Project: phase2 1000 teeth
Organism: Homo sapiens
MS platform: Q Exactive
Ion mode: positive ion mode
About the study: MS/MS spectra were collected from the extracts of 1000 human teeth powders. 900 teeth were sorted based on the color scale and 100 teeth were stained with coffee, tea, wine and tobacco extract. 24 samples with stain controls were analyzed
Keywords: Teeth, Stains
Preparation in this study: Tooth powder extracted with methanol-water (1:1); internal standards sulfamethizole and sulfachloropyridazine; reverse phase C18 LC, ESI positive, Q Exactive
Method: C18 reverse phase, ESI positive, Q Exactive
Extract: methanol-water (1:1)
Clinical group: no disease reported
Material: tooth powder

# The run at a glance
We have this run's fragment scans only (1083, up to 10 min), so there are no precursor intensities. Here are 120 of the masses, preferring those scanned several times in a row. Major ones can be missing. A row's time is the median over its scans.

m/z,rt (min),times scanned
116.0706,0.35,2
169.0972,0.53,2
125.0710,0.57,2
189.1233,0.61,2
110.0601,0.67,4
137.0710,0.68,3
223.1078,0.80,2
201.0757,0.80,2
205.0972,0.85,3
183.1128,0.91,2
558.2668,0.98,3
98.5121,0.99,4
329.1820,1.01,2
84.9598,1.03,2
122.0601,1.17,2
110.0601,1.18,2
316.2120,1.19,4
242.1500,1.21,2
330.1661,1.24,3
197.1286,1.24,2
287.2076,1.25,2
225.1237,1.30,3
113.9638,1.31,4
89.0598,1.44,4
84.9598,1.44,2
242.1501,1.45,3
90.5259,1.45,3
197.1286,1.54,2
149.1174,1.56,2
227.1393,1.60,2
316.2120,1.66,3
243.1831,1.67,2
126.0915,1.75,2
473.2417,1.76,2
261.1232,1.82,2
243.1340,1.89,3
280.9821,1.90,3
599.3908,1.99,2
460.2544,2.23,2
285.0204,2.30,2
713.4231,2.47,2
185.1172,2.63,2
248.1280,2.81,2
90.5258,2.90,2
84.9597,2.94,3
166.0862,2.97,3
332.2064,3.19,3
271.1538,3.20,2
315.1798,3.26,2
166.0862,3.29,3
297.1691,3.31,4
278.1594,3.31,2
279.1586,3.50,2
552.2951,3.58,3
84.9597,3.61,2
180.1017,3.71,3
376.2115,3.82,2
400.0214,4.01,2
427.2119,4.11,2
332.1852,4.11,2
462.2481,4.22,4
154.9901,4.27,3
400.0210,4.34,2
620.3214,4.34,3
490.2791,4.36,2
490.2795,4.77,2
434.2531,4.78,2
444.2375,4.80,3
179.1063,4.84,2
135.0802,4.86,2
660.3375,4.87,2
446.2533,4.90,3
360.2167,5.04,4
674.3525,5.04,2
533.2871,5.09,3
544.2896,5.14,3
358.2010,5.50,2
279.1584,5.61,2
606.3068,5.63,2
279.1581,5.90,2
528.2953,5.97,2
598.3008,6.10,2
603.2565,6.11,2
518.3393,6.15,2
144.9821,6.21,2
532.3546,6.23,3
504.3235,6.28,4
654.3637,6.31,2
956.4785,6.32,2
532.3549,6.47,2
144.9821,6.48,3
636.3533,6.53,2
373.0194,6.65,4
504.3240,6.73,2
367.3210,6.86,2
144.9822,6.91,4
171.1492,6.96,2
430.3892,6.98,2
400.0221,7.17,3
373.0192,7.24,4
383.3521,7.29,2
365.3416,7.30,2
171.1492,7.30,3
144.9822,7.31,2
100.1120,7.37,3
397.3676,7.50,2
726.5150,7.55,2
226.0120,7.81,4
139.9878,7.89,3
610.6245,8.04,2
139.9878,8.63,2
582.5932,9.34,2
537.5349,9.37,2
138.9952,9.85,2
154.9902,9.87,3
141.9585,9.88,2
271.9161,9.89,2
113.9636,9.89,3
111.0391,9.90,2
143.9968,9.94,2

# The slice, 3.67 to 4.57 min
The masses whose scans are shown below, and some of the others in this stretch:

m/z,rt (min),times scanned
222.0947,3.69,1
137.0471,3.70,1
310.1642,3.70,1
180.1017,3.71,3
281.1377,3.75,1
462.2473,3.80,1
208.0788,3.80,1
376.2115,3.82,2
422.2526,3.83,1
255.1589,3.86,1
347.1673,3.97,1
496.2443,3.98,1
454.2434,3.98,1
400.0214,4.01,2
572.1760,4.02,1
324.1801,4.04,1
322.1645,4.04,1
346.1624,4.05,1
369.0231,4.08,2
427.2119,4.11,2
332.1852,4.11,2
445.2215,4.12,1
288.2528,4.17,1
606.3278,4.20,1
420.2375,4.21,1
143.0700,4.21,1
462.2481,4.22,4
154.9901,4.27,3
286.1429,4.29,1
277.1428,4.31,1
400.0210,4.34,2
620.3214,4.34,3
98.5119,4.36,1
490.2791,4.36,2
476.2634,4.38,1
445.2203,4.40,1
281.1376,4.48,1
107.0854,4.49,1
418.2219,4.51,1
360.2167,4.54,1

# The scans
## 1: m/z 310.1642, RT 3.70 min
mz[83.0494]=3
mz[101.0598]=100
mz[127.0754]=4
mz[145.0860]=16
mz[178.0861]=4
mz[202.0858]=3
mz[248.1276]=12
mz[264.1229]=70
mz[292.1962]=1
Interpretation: Ion formula C16H24NO5+; adduct and structure open.
Fragment ions:
- m/z 101.0598 C5H9O2+
- m/z 145.0860 C7H13O3+ (C9H11NO2 lost)
- m/z 178.0861 C10H12NO2+ (C6H12O3 lost)
- m/z 248.1276 C14H18NO3+ (C2H6O2 lost)
- m/z 264.1229 C14H18NO4+ (C2H6O lost)

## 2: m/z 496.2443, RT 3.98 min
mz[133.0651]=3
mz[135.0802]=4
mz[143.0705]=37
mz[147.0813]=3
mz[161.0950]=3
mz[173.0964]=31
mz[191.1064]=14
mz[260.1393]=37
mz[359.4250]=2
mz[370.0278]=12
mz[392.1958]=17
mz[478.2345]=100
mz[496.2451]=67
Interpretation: Best ion formula, uncertain: C27H34N3O6+.
Fragment ions:
- m/z 143.0705 C7H11O3+
- m/z 173.0964 C12H13O+
- m/z 191.1064 C12H15O2+
- m/z 260.1393 C14H18N3O2+
- m/z 392.1958 C23H26N3O3+ (C4H8O3 lost)
- m/z 478.2345 C27H32N3O5+ (H2O lost)
- m/z 496.2451 C27H34N3O6+ precursor

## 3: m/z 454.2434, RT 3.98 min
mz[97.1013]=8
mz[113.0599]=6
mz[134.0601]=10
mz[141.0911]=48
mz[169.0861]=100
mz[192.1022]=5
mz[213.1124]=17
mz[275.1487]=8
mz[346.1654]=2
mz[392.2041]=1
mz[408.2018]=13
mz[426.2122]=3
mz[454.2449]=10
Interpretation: Ion formula C23H36NO8+; adduct and structure open.
Fragment ions:
- m/z 97.1013 C7H13+
- m/z 113.0599 C6H9O2+
- m/z 134.0601 C8H8NO+
- m/z 141.0911 C8H13O2+
- m/z 169.0861 C9H13O3+
- m/z 192.1022 C11H14NO2+
- m/z 213.1124 C11H17O4+
- m/z 275.1487 C13H23O6+ (C10H13NO2 lost)
- m/z 408.2018 C21H30NO7+ (C2H6O lost)
- m/z 454.2449 C23H36NO8+ precursor

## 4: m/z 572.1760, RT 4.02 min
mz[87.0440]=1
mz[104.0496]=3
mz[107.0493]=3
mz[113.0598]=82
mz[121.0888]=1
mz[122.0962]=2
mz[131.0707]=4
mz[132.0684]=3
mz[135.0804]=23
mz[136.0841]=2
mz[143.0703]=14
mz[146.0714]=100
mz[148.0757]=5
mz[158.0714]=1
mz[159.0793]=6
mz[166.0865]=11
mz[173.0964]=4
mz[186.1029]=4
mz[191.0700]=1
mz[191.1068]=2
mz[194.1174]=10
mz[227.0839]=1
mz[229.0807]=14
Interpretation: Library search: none. Formula: undetermined. Fragments with one fitting formula: 146.0714 C8H8N3+, 143.0703 C7H11O3+, 135.0804 C9H11O+, 113.0598 C6H9O2+.

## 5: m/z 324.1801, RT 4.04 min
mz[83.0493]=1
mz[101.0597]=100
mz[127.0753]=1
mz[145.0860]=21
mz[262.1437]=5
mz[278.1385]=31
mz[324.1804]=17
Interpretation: Ion formula C17H26NO5+; adduct and structure open.
Fragment ions:
- m/z 101.0597 C5H9O2+
- m/z 145.0860 C7H13O3+ (C10H13NO2 lost)
- m/z 262.1437 C15H20NO3+ (C2H6O2 lost)
- m/z 278.1385 C15H20NO4+ (C2H6O lost)
- m/z 324.1804 C17H26NO5+ precursor

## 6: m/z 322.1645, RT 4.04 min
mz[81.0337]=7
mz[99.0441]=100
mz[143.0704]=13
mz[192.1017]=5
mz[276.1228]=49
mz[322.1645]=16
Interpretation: Best ion formula, uncertain: C17H24NO5+.
Fragment ions:
- m/z 81.0337 C5H5O+
- m/z 99.0441 C5H7O2+
- m/z 143.0704 C7H11O3+ (C10H13NO2 lost)
- m/z 192.1017 C11H14NO2+ (C6H10O3 lost)
- m/z 276.1228 C15H18NO4+ (C2H6O lost)
- m/z 322.1645 C17H24NO5+ precursor

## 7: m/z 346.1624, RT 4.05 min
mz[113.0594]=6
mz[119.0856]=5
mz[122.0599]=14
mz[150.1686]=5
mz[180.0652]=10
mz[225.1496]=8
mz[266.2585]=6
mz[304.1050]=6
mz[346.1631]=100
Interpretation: Best ion formula, uncertain: C19H24NO5+. A better scan would help confirm this.
Fragment ions:
- m/z 113.0594 C6H9O2+
- m/z 119.0856 C9H11+
- m/z 122.0599 C7H8NO+
- m/z 180.0652 C9H10NO3+ (C10H14O2 lost)
- m/z 225.1496 C13H21O3+ (C6H3NO2 lost)
- m/z 346.1631 C19H24NO5+ precursor

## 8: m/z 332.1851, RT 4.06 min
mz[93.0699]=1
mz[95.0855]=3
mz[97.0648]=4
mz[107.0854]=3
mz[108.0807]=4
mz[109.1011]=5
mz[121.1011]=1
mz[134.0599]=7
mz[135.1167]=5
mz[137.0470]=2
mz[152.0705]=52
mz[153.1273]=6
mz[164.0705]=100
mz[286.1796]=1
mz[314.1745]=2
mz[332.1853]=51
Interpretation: Level 3: C19H25NO4 | [M+H]+ | Neopynamin or isomer | CC(C)=CC1C(C(=O)OCN2C(=O)C3=C(CCCC3)C2=O)C1(C)C.
Fragment ions:
- m/z 93.0699 C7H9+
- m/z 107.0854 C8H11+
- m/z 121.1011 C9H13+
- m/z 135.1167 C10H15+ (C9H11NO4 lost)
- m/z 152.0705 C8H10NO2+ (C11H16O2 lost)
- m/z 164.0705 C9H10NO2+ (C10H16O2 lost)
- m/z 332.1853 C19H26NO4+ precursor

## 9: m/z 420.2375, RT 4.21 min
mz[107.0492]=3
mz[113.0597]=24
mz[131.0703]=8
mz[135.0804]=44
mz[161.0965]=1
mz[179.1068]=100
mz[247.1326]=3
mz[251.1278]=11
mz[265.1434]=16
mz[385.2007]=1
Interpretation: C23H34NO6+; most likely C23H30O6 as [M+NH4]+. No structure assigned.
Fragment ions:
- m/z 113.0597 C6H9O2+
- m/z 131.0703 C6H11O3+
- m/z 135.0804 C9H11O+
- m/z 179.1068 C11H15O2+
- m/z 251.1278 C14H19O4+ (C9H15NO2 lost)
- m/z 265.1434 C15H21O4+ (C8H13NO2 lost)

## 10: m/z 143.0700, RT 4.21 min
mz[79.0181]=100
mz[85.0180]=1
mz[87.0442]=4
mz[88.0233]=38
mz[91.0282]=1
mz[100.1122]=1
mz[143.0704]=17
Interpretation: Ion formula C7H11O3+; adduct and structure open.
Fragment ions:
- m/z 79.0181 C5H3O+
- m/z 87.0442 C4H7O2+ (C3H4O lost)
- m/z 143.0704 C7H11O3+ precursor
Structure candidates for C7H10O3 [M+H]+, most likely first:
- Glycidyl methacrylate, C=C(C)C(=O)OCC1CO1 0.15
- Diallyl carbonate, C=CCOC(=O)OCC=C 0.04
- something else 0.81

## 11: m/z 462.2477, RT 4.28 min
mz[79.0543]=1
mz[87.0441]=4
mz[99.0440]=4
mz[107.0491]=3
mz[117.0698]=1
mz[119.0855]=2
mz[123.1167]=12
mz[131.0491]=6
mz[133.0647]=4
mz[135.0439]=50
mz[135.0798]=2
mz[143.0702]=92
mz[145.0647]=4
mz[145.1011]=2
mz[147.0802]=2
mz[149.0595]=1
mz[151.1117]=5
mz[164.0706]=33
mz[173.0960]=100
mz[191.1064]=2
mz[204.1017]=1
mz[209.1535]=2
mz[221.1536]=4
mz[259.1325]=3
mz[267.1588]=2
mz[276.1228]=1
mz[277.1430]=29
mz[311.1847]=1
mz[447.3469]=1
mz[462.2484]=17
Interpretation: Ion formula C25H36NO7+; adduct and structure open.
Fragment ions:
- m/z 123.1167 C9H15+
- m/z 131.0491 C9H7O+
- m/z 135.0439 C8H7O2+
- m/z 143.0702 C7H11O3+
- m/z 151.1117 C10H15O+
- m/z 164.0706 C9H10NO2+
- m/z 173.0960 C12H13O+
- m/z 221.1536 C14H21O2+
- m/z 277.1430 C16H21O4+ (C9H15NO3 lost)
- m/z 462.2484 C25H36NO7+ precursor

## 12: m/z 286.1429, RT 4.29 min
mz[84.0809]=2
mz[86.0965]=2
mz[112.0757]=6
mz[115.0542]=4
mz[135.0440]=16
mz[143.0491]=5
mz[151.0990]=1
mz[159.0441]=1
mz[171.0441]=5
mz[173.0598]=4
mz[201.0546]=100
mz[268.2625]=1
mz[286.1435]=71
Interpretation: C17H19NO3, seen as [M+H]+. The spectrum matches Piperine, O=C(C=CC=Cc1ccc2c(c1)OCO2)N1CCCCC1 (MSI level 2).
Fragment ions:
- m/z 84.0809 C5H10N+ tetrahydropyridinium (piperidine type)
- m/z 86.0965 C5H12N+ (*N1CCCCC1)
- m/z 112.0757 C6H10NO+ (*C(=O)N1CCCCC1)
- m/z 115.0542 C9H7+ (C8H13NO3 lost)
- m/z 135.0440 C8H7O2+ (C9H13NO lost)
- m/z 143.0491 C10H7O+ (C7H13NO2 lost)
- m/z 159.0441 C10H7O2+ (C7H13NO lost)
- m/z 171.0441 C11H7O2+ (C6H13NO lost)
- m/z 173.0598 C11H9O2+ (*C=CC=Cc1ccc2c(c1)OCO2)
- m/z 201.0546 C12H9O3+ (*C(=O)C=CC=Cc1ccc2c(c1)OCO2)
- m/z 286.1435 C17H20NO3+ precursor

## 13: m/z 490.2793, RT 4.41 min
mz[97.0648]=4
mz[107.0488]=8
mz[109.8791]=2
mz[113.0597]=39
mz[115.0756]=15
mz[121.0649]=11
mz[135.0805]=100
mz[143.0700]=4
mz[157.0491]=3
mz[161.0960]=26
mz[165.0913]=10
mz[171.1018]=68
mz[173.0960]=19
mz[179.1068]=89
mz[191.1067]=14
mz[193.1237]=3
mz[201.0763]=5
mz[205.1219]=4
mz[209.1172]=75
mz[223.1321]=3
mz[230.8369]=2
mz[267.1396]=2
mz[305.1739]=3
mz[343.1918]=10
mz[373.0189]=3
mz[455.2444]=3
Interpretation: C27H40NO7+; most likely C27H36O7 as [M+NH4]+. No structure assigned.
Fragment ions:
- m/z 107.0488 C7H7O+
- m/z 113.0597 C6H9O2+
- m/z 115.0756 C6H11O2+
- m/z 121.0649 C8H9O+
- m/z 135.0805 C9H11O+
- m/z 143.0700 C7H11O3+
- m/z 161.0960 C11H13O+
- m/z 165.0913 C10H13O2+
- m/z 171.1018 C9H15O3+
- m/z 173.0960 C12H13O+
- m/z 179.1068 C11H15O2+
- m/z 191.1067 C12H15O2+
- m/z 201.0763 C9H13O5+
- m/z 205.1219 C13H17O2+
- m/z 209.1172 C12H17O3+
- m/z 343.1918 C21H27O4+ (C6H13NO3 lost)

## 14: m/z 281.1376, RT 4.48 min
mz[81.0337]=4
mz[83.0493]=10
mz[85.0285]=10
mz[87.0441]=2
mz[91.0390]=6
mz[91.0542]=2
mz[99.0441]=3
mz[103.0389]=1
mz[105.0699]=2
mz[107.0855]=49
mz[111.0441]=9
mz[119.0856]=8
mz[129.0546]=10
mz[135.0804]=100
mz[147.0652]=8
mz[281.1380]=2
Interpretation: Ion formula C15H21O5+; adduct and structure open.
Fragment ions:
- m/z 81.0337 C5H5O+
- m/z 83.0493 C5H7O+ (C10H14O4 lost)
- m/z 85.0285 C4H5O2+ (C11H16O3 lost)
- m/z 91.0390 C3H7O3+ (C12H14O2 lost)
- m/z 107.0855 C8H11+ (C7H10O5 lost)
- m/z 111.0441 C6H7O2+ (C9H14O3 lost)
- m/z 119.0856 C9H11+ (C6H10O5 lost)
- m/z 129.0546 C6H9O3+ (C9H12O2 lost)
- m/z 135.0804 C9H11O+ (C6H10O4 lost)
- m/z 147.0652 C6H11O4+ (C9H10O lost)
- m/z 281.1380 C15H21O5+ precursor
Structure candidates for C15H22O6 [M+H-H2O]+, most likely first:
- Cc1ccc(C2OC(CO)C(O)C(C(O)CO)O2)cc1C 0.09
- Cc1ccc(C2OCC(O)C(C(O)C(O)CO)O2)c(C)c1 0.05
- something else 0.86

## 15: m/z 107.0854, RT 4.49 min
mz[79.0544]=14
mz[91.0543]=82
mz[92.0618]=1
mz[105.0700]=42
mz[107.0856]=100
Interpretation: Ion formula C8H11+; adduct and structure open.
Fragment ions:
- m/z 79.0544 C6H7+ (C2H4 lost)
- m/z 91.0543 C7H7+ (CH4 lost)
- m/z 107.0856 C8H11+ precursor
Structure candidates for C8H12O [M+H-H2O]+, most likely first:
- 2,5-dimethylcyclohexa-2,4-dien-1-ol, CC1=CC=C(C)C(O)C1 0.07
- 1,5-dimethylcyclohexa-2,4-dien-1-ol, CC1=CC=CC(C)(O)C1 0.06
- 1,4-dimethylcyclohexa-2,4-dien-1-ol, CC1=CCC(C)(O)C=C1 0.05
- something else 0.82

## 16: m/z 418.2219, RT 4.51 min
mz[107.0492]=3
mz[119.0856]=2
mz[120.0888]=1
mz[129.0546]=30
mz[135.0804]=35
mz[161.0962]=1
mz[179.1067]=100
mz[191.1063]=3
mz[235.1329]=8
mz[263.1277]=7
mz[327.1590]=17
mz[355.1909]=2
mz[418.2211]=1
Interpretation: Ion formula C23H32NO6+; adduct and structure open. Class: Benzene and substituted derivatives.
Fragment ions:
- m/z 129.0546 C6H9O3+
- m/z 135.0804 C9H11O+
- m/z 179.1067 C11H15O2+
- m/z 235.1329 C14H19O3+ (C9H13NO3 lost)
- m/z 263.1277 C15H19O4+ (C8H13NO2 lost)
- m/z 327.1590 C20H23O4+ (C3H9NO2 lost)
- m/z 418.2211 C23H32NO6+ precursor

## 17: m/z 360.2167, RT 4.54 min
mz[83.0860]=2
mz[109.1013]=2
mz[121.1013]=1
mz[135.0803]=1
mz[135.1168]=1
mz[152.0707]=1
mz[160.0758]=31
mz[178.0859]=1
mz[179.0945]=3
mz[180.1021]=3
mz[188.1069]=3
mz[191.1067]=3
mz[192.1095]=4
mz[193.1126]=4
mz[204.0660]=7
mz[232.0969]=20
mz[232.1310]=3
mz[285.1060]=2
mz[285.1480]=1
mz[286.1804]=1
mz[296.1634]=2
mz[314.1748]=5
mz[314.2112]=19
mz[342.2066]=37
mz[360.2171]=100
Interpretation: Ion formula C21H30NO4+; adduct and structure open.
Fragment ions:
- m/z 83.0860 C6H11+
- m/z 109.1013 C8H13+
- m/z 160.0758 C10H10NO+
- m/z 180.1021 C10H14NO2+ (C11H16O2 lost)
- m/z 188.1069 C12H14NO+ (C9H16O3 lost)
- m/z 191.1067 C12H15O2+ (C9H15NO2 lost)
- m/z 204.0660 C11H10NO3+ (C10H20O lost)
- m/z 232.0969 C13H14NO3+ (C8H16O lost)
- m/z 296.1634 C19H22NO2+
- m/z 314.1748 C19H24NO3+ (C2H6O lost)
- m/z 314.2112 C20H28NO2+ (CH2O2 lost)
- m/z 342.2066 C21H28NO3+ (H2O lost)
- m/z 360.2171 C21H30NO4+ precursor

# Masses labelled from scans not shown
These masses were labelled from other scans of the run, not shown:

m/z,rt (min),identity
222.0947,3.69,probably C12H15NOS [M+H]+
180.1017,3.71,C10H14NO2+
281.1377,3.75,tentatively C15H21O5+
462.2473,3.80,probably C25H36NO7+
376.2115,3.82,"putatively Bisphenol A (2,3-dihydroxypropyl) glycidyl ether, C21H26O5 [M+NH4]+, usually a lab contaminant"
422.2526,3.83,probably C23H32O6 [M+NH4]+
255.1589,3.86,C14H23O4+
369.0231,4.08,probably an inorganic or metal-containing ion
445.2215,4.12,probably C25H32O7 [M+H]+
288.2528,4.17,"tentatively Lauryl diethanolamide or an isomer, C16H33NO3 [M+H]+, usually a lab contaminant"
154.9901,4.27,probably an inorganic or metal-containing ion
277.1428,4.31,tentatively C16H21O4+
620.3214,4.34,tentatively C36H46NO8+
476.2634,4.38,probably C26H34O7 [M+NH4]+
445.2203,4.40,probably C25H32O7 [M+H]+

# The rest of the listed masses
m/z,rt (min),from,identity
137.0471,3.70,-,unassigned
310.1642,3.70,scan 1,C16H24NO5+
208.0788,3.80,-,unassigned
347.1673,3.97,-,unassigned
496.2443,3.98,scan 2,tentatively C27H34N3O6+
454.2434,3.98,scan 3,C23H36NO8+
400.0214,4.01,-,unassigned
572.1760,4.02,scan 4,unassigned
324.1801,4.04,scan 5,C17H26NO5+
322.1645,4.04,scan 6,tentatively C17H24NO5+
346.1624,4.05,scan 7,tentatively C19H24NO5+
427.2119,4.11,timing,probably [M+H-H2O]+ of the molecule that gives 445.2215 (C25H32O7)
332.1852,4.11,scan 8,"tentatively Neopynamin or an isomer, C19H25NO4 [M+H]+"
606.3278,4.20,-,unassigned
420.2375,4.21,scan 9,probably C23H30O6 [M+NH4]+
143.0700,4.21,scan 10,C7H11O3+
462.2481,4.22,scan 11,C25H36NO7+
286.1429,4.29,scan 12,"putatively Piperine, C17H19NO3 [M+H]+"
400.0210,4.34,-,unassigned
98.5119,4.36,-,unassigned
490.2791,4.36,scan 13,probably C27H36O7 [M+NH4]+
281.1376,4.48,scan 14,C15H21O5+
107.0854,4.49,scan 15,C8H11+
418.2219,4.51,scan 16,C23H32NO6+
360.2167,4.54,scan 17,C21H30NO4+

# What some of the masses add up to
- At 4.12 min, 2 masses probably come from one molecule, C25H32O7: 445.2215 [M+H]+ and 427.2119 [M+H-H2O]+.